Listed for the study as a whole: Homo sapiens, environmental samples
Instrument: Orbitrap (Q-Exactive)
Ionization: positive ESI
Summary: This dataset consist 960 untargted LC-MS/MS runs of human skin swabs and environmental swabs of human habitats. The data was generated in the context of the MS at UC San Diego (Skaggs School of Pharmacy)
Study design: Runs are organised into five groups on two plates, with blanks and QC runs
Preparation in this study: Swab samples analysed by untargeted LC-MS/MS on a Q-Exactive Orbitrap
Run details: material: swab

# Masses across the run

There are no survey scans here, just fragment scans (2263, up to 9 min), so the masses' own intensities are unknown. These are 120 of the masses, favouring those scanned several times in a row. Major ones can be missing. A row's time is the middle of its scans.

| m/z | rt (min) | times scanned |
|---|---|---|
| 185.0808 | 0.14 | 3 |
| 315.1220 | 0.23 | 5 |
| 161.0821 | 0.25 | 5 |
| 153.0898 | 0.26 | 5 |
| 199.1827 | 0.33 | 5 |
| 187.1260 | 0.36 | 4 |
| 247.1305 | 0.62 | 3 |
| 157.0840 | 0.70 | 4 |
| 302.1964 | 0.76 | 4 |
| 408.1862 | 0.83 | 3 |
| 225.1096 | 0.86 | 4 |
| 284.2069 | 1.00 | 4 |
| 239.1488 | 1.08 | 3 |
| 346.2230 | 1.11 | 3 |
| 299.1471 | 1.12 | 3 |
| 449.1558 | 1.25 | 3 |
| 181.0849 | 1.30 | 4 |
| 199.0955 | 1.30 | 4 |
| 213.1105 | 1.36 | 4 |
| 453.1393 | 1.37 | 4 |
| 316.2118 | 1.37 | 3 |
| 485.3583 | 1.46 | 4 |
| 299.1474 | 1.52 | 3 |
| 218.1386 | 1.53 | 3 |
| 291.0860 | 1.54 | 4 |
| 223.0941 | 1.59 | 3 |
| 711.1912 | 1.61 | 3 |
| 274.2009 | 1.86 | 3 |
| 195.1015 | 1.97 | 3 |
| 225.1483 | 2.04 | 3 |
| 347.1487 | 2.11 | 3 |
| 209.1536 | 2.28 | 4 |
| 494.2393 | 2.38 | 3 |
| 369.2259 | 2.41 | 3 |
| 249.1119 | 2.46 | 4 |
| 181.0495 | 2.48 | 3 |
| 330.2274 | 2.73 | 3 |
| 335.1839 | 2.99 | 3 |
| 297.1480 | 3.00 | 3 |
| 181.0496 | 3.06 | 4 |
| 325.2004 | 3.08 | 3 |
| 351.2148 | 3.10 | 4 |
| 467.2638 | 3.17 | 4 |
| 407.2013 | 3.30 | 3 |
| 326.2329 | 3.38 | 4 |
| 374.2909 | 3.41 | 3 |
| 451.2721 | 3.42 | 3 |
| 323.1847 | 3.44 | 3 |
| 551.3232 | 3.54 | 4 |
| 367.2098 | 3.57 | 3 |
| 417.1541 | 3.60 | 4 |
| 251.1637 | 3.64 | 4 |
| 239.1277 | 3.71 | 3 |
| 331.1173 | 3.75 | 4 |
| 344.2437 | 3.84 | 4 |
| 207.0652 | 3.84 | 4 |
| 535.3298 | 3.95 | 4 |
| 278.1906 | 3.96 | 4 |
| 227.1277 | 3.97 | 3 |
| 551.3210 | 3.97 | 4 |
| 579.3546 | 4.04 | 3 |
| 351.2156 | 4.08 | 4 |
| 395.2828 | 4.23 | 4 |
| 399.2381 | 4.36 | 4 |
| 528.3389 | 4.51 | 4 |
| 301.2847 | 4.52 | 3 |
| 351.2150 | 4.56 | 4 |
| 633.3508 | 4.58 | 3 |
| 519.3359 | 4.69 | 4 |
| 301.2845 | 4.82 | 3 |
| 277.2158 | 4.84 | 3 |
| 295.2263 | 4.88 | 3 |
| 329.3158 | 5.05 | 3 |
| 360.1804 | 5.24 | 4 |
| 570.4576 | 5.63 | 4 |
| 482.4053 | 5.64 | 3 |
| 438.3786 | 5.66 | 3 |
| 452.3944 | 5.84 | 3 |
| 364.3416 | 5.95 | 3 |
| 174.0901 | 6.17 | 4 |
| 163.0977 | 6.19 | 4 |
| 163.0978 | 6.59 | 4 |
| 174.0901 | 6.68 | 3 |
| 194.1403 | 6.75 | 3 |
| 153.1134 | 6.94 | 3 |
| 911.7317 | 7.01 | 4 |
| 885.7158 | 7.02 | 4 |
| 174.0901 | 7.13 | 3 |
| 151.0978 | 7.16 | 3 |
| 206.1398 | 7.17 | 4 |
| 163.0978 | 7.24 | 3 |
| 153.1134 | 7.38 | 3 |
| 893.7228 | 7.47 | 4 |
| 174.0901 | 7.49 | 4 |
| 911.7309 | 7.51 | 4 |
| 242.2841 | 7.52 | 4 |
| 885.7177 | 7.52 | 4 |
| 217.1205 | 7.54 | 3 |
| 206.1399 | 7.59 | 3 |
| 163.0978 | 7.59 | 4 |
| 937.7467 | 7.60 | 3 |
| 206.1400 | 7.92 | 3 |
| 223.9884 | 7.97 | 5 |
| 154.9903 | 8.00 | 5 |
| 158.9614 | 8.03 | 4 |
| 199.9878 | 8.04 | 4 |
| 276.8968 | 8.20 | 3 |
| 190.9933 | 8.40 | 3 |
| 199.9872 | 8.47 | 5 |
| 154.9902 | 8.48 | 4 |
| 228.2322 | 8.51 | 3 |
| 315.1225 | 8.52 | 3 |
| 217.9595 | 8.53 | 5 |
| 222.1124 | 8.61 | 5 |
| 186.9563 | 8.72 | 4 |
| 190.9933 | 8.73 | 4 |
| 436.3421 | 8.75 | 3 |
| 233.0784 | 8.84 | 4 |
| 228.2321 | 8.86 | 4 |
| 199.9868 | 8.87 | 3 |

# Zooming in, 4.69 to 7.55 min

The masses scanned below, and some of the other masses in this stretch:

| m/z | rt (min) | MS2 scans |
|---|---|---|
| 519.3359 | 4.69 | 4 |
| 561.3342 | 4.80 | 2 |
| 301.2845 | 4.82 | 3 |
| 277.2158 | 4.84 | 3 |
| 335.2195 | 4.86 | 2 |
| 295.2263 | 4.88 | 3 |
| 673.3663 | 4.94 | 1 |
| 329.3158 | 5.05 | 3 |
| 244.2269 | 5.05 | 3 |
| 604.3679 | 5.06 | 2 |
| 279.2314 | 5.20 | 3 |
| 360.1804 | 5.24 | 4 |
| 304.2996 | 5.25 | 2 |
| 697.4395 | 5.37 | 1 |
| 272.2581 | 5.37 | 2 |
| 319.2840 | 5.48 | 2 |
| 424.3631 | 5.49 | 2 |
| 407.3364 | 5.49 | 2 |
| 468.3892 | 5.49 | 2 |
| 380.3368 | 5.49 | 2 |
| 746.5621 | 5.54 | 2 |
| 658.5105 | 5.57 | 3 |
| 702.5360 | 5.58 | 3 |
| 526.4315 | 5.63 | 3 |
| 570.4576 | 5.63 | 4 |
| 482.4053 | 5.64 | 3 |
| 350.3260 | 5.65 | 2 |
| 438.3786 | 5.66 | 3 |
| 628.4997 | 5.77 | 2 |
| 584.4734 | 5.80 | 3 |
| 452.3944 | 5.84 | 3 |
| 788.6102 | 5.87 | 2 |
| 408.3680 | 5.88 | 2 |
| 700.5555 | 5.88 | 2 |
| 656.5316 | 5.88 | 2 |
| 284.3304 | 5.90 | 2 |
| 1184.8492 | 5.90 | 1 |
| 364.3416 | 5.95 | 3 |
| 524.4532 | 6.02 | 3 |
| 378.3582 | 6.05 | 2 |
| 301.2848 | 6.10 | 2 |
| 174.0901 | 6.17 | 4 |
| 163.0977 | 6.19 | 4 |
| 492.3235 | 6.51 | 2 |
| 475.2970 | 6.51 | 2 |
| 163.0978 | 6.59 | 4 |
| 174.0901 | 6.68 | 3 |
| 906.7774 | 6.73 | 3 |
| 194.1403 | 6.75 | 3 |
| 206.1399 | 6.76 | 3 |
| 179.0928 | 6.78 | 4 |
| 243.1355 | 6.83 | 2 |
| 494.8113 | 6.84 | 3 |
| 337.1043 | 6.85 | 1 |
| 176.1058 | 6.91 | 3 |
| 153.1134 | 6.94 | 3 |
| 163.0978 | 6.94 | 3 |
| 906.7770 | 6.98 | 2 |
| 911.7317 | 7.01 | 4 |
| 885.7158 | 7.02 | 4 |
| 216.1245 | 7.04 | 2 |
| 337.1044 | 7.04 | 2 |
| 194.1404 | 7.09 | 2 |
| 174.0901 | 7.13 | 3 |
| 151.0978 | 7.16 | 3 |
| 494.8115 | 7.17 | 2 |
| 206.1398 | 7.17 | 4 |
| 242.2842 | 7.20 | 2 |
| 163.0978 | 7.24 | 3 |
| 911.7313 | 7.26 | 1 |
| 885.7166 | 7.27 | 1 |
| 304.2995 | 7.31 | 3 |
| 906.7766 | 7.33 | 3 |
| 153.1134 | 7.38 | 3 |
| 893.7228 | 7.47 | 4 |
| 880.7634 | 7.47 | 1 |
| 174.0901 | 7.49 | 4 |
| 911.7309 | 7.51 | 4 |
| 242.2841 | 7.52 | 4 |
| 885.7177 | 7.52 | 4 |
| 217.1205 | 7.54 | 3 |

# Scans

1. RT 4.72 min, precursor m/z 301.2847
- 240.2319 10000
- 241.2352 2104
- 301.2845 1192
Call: [M+H]+ of C17H36N2O2; probably lauramidopropyl dimethylamine oxide, CCCCCCCCCCCC(=O)NCCC[N+](C)(C)[O-] or a near isomer. Confidence 0.76. Likely class: Fatty Acyls.
Fragment ions:
- 240.2319 C15H30NO+ loss of C2H7NO
- 301.2845 C17H37N2O2+ precursor

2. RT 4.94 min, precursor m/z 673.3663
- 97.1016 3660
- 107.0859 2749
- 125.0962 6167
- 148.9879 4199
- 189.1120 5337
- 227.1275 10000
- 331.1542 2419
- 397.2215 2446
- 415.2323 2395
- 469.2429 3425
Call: Low-mass fragments fit 107.0859 C8H11+, 97.1016 C7H13+. Formula: undetermined. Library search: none.

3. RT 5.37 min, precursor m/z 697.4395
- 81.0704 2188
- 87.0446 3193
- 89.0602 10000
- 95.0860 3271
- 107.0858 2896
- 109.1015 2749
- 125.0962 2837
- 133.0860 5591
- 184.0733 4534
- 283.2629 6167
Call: Low-mass fragments fit 133.0860 C6H13O3+, 109.1015 C8H13+, 107.0858 C8H11+, 95.0860 C7H11+, 89.0602 C4H9O2+, 87.0446 C4H7O2+, 81.0704 C6H9+. Often a marker: 133.0860 (polyethylene glycol unit), 89.0602 (polyethylene glycol unit); isomers are possible. Formula: undetermined. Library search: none.

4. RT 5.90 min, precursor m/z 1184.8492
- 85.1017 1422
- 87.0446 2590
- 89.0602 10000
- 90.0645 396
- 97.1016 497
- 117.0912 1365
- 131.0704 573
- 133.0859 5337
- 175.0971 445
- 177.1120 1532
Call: Ion C58H122NO22+, likely [M+NH4]+ of C58H118O22; structure open. Confidence 0.75.
Structure candidates for C58H118O22 [M+NH4]+, most likely first:
- 0.21 CCCCCCCCCCCCCCCCOCCOCCOCCOCCOCCOCCOCCOCCOCCOCCOCCOCCOCCOCCOCCOCCOCCOCCOCCOCCOCCO
- 0.79 none of these
Fragment ions:
- 85.1017 C6H13+
- 87.0446 C4H7O2+
- 89.0602 C4H9O2+
- 97.1016 C7H13+
- 117.0912 C6H13O2+
- 131.0704 C6H11O3+
- 133.0859 C6H13O3+
- 175.0971 C8H15O4+
- 177.1120 C8H17O4+

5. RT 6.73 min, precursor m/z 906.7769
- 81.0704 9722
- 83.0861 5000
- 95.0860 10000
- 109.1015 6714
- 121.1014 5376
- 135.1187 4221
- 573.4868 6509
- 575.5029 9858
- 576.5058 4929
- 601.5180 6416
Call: Best ion formula, uncertain: C55H104NO8+. Confidence 0.54.
Fragment ions:
- 81.0704 C6H9+
- 83.0861 C6H11+
- 95.0860 C7H11+
- 109.1015 C8H13+
- 121.1014 C9H13+
- 573.4868 C37H65O4+
- 575.5029 C37H67O4+
- 601.5180 C39H69O4+

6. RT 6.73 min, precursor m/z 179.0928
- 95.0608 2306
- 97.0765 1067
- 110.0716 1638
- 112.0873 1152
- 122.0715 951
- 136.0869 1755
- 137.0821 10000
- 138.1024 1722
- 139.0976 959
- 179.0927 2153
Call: Ion C8H11N4O+, likely [M+H]+ of C8H10N4O; structure open. Confidence 0.84.
Fragment ions:
- 95.0608 C5H7N2+ loss of C3H4N2O
- 97.0765 C5H9N2+ loss of C3H2N2O
- 110.0716 C5H8N3+ loss of C3H3NO
- 112.0873 C5H10N3+ loss of C3HNO
- 122.0715 C6H8N3+ loss of C2H3NO
- 136.0869 C7H10N3+ loss of HNCO
- 137.0821 C6H9N4+ loss of C2H2O
- 179.0927 C8H11N4O+ precursor

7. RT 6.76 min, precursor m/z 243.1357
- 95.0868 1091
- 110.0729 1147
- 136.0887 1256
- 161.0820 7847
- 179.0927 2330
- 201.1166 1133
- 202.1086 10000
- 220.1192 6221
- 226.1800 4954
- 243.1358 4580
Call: The ion is C12H15N6+. This ion alone may not settle the call.

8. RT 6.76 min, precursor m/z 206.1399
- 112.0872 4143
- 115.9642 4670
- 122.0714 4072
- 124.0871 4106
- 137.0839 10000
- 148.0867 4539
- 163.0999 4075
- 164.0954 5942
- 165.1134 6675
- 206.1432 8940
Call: Low-mass fragments fit 148.0867 C8H10N3+, 124.0871 C6H10N3+, 122.0714 C6H8N3+, 112.0872 C5H10N3+. Formula: undetermined. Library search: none.

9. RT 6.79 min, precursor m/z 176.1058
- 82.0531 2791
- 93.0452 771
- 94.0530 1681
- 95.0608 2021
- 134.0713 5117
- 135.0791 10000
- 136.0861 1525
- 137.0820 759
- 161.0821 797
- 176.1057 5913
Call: Low-mass fragments fit 134.0713 C7H8N3+. Formula: undetermined. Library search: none.

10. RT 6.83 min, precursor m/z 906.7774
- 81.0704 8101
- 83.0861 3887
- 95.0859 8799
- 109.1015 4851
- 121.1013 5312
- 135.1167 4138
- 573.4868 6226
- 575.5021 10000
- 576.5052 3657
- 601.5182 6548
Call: Best ion formula, uncertain: C55H104NO8+. Confidence 0.54.
Fragment ions:
- 81.0704 C6H9+
- 83.0861 C6H11+
- 95.0859 C7H11+
- 109.1015 C8H13+
- 121.1013 C9H13+
- 135.1167 C10H15+
- 573.4868 C37H65O4+
- 575.5021 C37H67O4+
- 601.5182 C39H69O4+

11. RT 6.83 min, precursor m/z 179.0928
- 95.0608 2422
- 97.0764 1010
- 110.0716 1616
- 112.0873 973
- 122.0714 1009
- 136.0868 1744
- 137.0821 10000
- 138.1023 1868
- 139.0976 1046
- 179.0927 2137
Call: Ion C8H11N4O+, likely [M+H]+ of C8H10N4O; structure open. Confidence 0.84.
Fragment ions:
- 95.0608 C5H7N2+ loss of C3H4N2O
- 97.0764 C5H9N2+ loss of C3H2N2O
- 110.0716 C5H8N3+ loss of C3H3NO
- 112.0873 C5H10N3+ loss of C3HNO
- 122.0714 C6H8N3+ loss of C2H3NO
- 136.0868 C7H10N3+ loss of HNCO
- 137.0821 C6H9N4+ loss of C2H2O
- 179.0927 C8H11N4O+ precursor

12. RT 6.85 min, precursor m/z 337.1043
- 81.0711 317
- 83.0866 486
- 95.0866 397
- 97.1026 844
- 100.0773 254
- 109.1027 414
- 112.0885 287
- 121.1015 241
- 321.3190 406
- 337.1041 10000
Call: Best ion formula, uncertain: C18H18NaO5+. A better scan would help confirm this.

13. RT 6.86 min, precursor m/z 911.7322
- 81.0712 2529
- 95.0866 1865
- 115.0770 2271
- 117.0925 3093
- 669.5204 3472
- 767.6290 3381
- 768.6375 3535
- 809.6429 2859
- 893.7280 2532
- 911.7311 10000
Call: Best ion formula, uncertain: C55H100NaO8+. This ion alone may not settle the call.

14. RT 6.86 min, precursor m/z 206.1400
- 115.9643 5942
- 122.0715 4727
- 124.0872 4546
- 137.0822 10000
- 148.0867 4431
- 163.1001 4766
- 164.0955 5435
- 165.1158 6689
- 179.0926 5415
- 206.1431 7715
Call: Low-mass fragments fit 148.0867 C8H10N3+, 137.0822 C6H9N4+, 124.0872 C6H10N3+, 122.0715 C6H8N3+. Formula: undetermined. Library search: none.

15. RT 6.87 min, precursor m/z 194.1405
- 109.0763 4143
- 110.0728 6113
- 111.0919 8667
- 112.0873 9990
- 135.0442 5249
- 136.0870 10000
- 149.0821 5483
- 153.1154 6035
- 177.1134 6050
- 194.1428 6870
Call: Losses from the precursor: NH3 to 177.1134, C2H7N to 149.0821. Candidate ion formulas, none certain: C9H16N5+ 0.64. If right, neutral C9H15N5, [M+H]+. Assuming C9H16N5+: assigned ions: 149.0821 C7H9N4+, 136.0870 C7H10N3+, 112.0873 C5H10N3+, 111.0919 C6H11N2+, 109.0763 C6H9N2+. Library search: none.

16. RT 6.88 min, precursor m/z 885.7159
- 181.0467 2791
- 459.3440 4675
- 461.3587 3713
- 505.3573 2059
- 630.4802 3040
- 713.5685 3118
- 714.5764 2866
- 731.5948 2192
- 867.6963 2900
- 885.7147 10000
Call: Best ion formula, uncertain: C53H98NaO8+. This ion alone may not settle the call.

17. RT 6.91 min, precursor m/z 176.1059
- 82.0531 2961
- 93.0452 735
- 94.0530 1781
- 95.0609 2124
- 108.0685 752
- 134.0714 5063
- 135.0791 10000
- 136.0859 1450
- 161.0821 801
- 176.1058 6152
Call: Low-mass fragments fit 134.0714 C7H8N3+. Formula: undetermined. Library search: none.

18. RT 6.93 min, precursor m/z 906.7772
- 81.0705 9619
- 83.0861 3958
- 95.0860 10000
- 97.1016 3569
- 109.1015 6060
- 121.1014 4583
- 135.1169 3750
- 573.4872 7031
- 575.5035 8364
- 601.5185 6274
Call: Best ion formula, uncertain: C55H104NO8+. Confidence 0.54.
Fragment ions:
- 81.0705 C6H9+
- 83.0861 C6H11+
- 95.0860 C7H11+
- 97.1016 C7H13+
- 109.1015 C8H13+
- 121.1014 C9H13+
- 135.1169 C10H15+
- 573.4872 C37H65O4+
- 575.5035 C37H67O4+
- 601.5185 C39H69O4+

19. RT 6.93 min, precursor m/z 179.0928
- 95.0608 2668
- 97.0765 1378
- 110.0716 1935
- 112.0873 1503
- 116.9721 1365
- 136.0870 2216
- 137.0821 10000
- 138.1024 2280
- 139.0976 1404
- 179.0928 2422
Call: Ion C8H11N4O+, likely [M+H]+ of C8H10N4O; structure open. Confidence 0.83.
Fragment ions:
- 95.0608 C5H7N2+ loss of C3H4N2O
- 97.0765 C5H9N2+ loss of C3H2N2O
- 110.0716 C5H8N3+ loss of C3H3NO
- 112.0873 C5H10N3+ loss of C3HNO
- 136.0870 C7H10N3+ loss of HNCO
- 137.0821 C6H9N4+ loss of C2H2O
- 179.0928 C8H11N4O+ precursor

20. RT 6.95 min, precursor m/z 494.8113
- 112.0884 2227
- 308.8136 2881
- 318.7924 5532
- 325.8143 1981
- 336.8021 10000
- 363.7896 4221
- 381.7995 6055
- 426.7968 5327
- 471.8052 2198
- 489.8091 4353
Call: Likely inorganic or metal-containing ion. Confidence 0.80.

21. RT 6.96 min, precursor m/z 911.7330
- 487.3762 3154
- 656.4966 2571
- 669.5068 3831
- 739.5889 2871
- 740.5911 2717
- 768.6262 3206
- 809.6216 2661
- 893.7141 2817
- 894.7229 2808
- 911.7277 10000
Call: Best ion formula, uncertain: C55H100NaO8+. This ion alone may not settle the call.

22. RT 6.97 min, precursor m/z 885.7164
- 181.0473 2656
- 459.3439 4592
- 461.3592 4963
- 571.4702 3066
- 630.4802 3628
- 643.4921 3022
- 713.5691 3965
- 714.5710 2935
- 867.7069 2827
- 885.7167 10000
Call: Best ion formula, uncertain: C53H98NaO8+.
Fragment ions:
- 181.0473 C7H10NaO4+
- 459.3439 C27H48NaO4+
- 461.3592 C27H50NaO4+
- 643.4921 C38H68NaO6+
- 713.5691 C43H78NaO6+
- 867.7069 C53H96NaO7+ loss of H2O
- 885.7167 C53H98NaO8+ precursor

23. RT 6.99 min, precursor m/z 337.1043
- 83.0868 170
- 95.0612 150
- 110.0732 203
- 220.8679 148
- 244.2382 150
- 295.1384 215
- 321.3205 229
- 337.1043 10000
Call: Best ion formula, uncertain: C18H18NaO5+. A better scan would help confirm this.

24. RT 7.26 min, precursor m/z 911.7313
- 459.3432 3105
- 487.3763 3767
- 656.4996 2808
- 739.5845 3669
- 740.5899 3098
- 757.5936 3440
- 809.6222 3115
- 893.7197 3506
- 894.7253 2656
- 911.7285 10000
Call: Best ion formula, uncertain: C55H100NaO8+.
Fragment ions:
- 459.3432 C27H48NaO4+
- 487.3763 C29H52NaO4+
- 656.4996 C39H69NaO6+•
- 739.5845 C45H80NaO6+
- 740.5899 C45H81NaO6+•
- 757.5936 C45H82NaO7+
- 893.7197 C55H98NaO7+ loss of H2O
- 894.7253 C55H99NaO7+•
- 911.7285 C55H100NaO8+ precursor

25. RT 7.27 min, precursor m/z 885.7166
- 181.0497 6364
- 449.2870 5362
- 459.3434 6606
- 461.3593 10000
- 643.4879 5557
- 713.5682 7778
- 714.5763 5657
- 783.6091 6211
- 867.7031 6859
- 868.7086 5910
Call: Best ion formula, uncertain: C53H98NaO8+.
Fragment ions:
- 181.0497 C9H9O4+
- 449.2870 C24H42NaO6+
- 459.3434 C27H48NaO4+
- 461.3593 C27H50NaO4+
- 713.5682 C43H78NaO6+
- 714.5763 C43H79NaO6+•
- 783.6091 C47H84NaO7+
- 867.7031 C53H96NaO7+ loss of H2O

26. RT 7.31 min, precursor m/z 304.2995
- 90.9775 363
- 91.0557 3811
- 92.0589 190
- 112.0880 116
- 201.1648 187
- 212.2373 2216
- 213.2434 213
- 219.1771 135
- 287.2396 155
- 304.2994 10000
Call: The ion is C21H38N+. A better scan would help confirm this.

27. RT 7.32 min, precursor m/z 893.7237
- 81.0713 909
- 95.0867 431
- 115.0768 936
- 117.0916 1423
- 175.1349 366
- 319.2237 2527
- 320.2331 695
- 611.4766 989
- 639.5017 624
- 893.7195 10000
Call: Low-mass fragments fit 117.0916 C6H13O2+. Formula: undetermined. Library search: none.

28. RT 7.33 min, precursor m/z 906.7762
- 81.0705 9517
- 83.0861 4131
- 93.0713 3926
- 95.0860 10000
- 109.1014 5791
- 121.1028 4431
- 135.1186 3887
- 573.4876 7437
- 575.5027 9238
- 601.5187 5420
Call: Best ion formula, uncertain: C55H104NO8+. Confidence 0.54.
Fragment ions:
- 81.0705 C6H9+
- 83.0861 C6H11+
- 95.0860 C7H11+
- 109.1014 C8H13+
- 573.4876 C37H65O4+
- 575.5027 C37H67O4+
- 601.5187 C39H69O4+

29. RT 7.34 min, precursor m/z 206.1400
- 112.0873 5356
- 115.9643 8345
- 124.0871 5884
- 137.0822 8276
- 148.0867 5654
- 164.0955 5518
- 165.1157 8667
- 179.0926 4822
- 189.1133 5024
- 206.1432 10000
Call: Losses from the precursor: NH3 to 189.1133. Low-mass fragments fit 148.0867 C8H10N3+, 137.0822 C6H9N4+, 124.0871 C6H10N3+. Formula: undetermined. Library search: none.

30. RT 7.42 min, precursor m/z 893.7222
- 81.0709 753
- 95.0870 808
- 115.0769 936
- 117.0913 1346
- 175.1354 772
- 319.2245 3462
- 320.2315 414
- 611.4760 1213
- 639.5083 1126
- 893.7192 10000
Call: Low-mass fragments fit 117.0913 C6H13O2+. Formula: undetermined. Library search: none.

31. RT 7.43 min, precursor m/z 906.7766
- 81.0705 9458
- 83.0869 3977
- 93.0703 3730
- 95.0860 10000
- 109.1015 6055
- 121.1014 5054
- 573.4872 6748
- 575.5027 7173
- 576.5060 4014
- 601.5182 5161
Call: Best ion formula, uncertain: C55H104NO8+. Confidence 0.54.
Fragment ions:
- 81.0705 C6H9+
- 93.0703 C7H9+
- 95.0860 C7H11+
- 109.1015 C8H13+
- 121.1014 C9H13+
- 573.4872 C37H65O4+
- 575.5027 C37H67O4+
- 601.5182 C39H69O4+

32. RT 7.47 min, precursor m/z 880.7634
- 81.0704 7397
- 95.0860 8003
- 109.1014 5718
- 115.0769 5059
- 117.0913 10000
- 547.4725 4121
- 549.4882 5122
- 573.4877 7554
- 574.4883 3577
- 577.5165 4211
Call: Best ion formula, uncertain: C53H102NO8+. Confidence 0.86.
Fragment ions:
- 81.0704 C6H9+
- 95.0860 C7H11+
- 109.1014 C8H13+
- 117.0913 C6H13O2+
- 547.4725 C35H63O4+
- 549.4882 C35H65O4+

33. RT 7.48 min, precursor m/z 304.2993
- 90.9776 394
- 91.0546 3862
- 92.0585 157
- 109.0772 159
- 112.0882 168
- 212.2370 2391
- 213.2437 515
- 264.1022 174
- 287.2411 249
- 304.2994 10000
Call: [M]+ of C21H38N; probably Benzododecinium, CCCCCCCCCCCC[N+](C)(C)Cc1ccccc1 or a near isomer. A better scan would help confirm this. Confidence 0.90.
Fragment ions:
- 91.0546 C7H7+
- 212.2370 C14H30N+ loss of C7H8
- 304.2994 C21H38N+ precursor

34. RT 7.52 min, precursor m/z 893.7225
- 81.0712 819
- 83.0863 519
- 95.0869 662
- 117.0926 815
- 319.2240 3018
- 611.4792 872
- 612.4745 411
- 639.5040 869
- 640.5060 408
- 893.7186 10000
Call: Low-mass fragments fit 83.0863 C6H11+. Formula: undetermined. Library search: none.

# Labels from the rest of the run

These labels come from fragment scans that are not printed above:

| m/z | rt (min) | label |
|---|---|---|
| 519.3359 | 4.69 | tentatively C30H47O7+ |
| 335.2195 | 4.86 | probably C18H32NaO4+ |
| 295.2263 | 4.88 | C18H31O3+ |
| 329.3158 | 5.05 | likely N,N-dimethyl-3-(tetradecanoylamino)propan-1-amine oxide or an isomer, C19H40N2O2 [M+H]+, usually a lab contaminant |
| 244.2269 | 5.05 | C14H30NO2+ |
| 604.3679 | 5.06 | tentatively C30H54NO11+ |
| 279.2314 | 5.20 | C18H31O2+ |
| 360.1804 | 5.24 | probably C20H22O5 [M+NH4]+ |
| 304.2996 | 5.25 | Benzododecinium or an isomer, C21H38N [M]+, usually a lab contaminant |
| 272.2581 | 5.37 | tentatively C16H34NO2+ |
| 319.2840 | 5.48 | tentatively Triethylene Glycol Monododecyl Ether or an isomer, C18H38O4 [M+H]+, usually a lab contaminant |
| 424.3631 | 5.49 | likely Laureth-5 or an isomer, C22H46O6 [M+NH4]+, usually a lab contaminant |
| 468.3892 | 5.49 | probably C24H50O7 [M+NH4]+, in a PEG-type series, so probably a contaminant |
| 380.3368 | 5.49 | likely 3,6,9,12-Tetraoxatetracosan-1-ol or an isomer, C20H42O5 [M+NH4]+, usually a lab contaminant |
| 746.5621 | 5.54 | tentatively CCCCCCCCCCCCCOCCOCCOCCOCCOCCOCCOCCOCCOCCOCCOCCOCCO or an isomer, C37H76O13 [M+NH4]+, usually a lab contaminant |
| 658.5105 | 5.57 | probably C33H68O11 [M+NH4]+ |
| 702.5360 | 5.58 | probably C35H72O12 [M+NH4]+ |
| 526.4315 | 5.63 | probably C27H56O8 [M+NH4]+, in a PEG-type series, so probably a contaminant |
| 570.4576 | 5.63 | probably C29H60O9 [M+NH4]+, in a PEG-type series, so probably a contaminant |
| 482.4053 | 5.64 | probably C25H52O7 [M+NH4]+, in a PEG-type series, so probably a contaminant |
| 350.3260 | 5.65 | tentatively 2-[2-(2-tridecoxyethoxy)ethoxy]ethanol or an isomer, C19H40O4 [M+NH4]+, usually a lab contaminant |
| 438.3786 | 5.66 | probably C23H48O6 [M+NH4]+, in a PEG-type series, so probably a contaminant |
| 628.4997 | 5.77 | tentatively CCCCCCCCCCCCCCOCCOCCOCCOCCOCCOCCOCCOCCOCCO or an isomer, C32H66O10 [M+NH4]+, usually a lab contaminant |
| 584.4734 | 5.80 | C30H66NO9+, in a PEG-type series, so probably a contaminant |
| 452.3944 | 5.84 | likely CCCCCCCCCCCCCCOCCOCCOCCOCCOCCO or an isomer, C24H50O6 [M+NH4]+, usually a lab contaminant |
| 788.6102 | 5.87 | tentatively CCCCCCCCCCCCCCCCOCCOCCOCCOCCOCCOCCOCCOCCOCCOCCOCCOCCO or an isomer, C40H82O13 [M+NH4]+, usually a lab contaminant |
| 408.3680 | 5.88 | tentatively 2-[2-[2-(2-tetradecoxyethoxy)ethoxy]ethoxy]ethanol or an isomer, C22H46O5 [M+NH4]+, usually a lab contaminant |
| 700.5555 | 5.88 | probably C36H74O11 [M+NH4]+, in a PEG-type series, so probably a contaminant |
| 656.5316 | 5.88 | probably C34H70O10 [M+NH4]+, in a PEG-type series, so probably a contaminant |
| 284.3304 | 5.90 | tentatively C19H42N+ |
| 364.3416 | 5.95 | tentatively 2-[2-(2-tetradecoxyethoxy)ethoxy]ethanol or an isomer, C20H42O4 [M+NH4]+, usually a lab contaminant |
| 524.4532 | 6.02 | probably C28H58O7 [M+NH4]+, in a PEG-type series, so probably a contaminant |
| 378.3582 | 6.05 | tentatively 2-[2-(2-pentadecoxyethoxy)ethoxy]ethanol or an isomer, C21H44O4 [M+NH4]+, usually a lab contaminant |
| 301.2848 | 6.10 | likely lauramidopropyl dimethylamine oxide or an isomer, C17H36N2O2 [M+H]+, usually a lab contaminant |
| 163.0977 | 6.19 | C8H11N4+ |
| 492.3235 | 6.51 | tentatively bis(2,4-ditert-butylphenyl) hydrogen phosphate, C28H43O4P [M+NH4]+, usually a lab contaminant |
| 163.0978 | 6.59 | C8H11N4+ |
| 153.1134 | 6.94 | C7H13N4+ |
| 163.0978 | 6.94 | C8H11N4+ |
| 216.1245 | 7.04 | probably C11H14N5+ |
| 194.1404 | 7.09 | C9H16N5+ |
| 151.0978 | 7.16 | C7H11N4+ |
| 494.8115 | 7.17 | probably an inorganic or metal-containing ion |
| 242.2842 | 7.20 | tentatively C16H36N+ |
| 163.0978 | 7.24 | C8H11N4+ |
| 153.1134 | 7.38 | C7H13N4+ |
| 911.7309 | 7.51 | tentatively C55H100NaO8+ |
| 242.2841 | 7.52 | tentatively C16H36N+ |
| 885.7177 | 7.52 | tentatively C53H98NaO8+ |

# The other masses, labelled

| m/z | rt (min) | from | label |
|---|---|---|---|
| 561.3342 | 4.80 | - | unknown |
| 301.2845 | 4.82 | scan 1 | likely lauramidopropyl dimethylamine oxide or an isomer, C17H36N2O2 [M+H]+, usually a lab contaminant |
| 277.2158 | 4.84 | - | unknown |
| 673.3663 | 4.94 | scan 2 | unknown |
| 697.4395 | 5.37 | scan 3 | unknown |
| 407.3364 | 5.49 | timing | probably [M+H]+ of the molecule that gives 424.3631 (likely Laureth-5 or an isomer), usually a lab contaminant |
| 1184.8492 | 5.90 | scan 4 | probably C58H118O22 [M+NH4]+ |
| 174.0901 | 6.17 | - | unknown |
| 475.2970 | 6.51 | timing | probably [M+H]+ of the molecule that gives 492.3235 (C28H43O4P), usually a lab contaminant |
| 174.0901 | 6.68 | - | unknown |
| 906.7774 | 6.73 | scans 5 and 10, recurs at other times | tentatively C55H104NO8+ (perhaps background, or a peak's tail) |
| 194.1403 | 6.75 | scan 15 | unknown |
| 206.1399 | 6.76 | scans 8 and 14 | unknown |
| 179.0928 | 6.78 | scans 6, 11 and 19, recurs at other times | probably C8H10N4O [M+H]+ (perhaps background, or a peak's tail) |
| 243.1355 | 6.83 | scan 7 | probably C12H15N6+ |
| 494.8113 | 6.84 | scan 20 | probably an inorganic or metal-containing ion |
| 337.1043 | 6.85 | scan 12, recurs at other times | tentatively C18H18NaO5+ (perhaps background, or a peak's tail) |
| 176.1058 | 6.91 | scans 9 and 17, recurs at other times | unknown (perhaps background, or a peak's tail) |
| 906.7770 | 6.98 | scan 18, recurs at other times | tentatively C55H104NO8+ (perhaps background, or a peak's tail) |
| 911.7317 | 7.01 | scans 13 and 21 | tentatively C55H100NaO8+ |
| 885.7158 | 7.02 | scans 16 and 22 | tentatively C53H98NaO8+ |
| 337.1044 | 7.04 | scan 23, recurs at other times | tentatively C18H18NaO5+ (perhaps background, or a peak's tail) |
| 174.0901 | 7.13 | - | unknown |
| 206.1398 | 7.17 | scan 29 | unknown |
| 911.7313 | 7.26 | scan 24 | tentatively C55H100NaO8+ |
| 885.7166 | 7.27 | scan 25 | tentatively C53H98NaO8+ |
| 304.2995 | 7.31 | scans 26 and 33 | likely Benzododecinium or an isomer, C21H38N [M]+, usually a lab contaminant |
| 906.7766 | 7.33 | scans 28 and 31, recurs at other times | tentatively C55H104NO8+ (perhaps background, or a peak's tail) |
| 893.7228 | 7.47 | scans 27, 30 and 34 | unknown |
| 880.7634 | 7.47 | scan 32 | tentatively C53H102NO8+ |
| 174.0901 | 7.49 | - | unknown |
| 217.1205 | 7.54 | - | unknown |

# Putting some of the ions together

- At 5.49 min, 2 masses probably come from one molecule, likely Laureth-5 or an isomer (C22H46O6), usually a lab contaminant: 424.3631 [M+NH4]+ and 407.3364 [M+H]+.
- At 6.51 min, 2 masses probably come from one molecule, tentatively bis(2,4-ditert-butylphenyl) hydrogen phosphate (C28H43O4P), usually a lab contaminant: 492.3235 [M+NH4]+ and 475.2970 [M+H]+.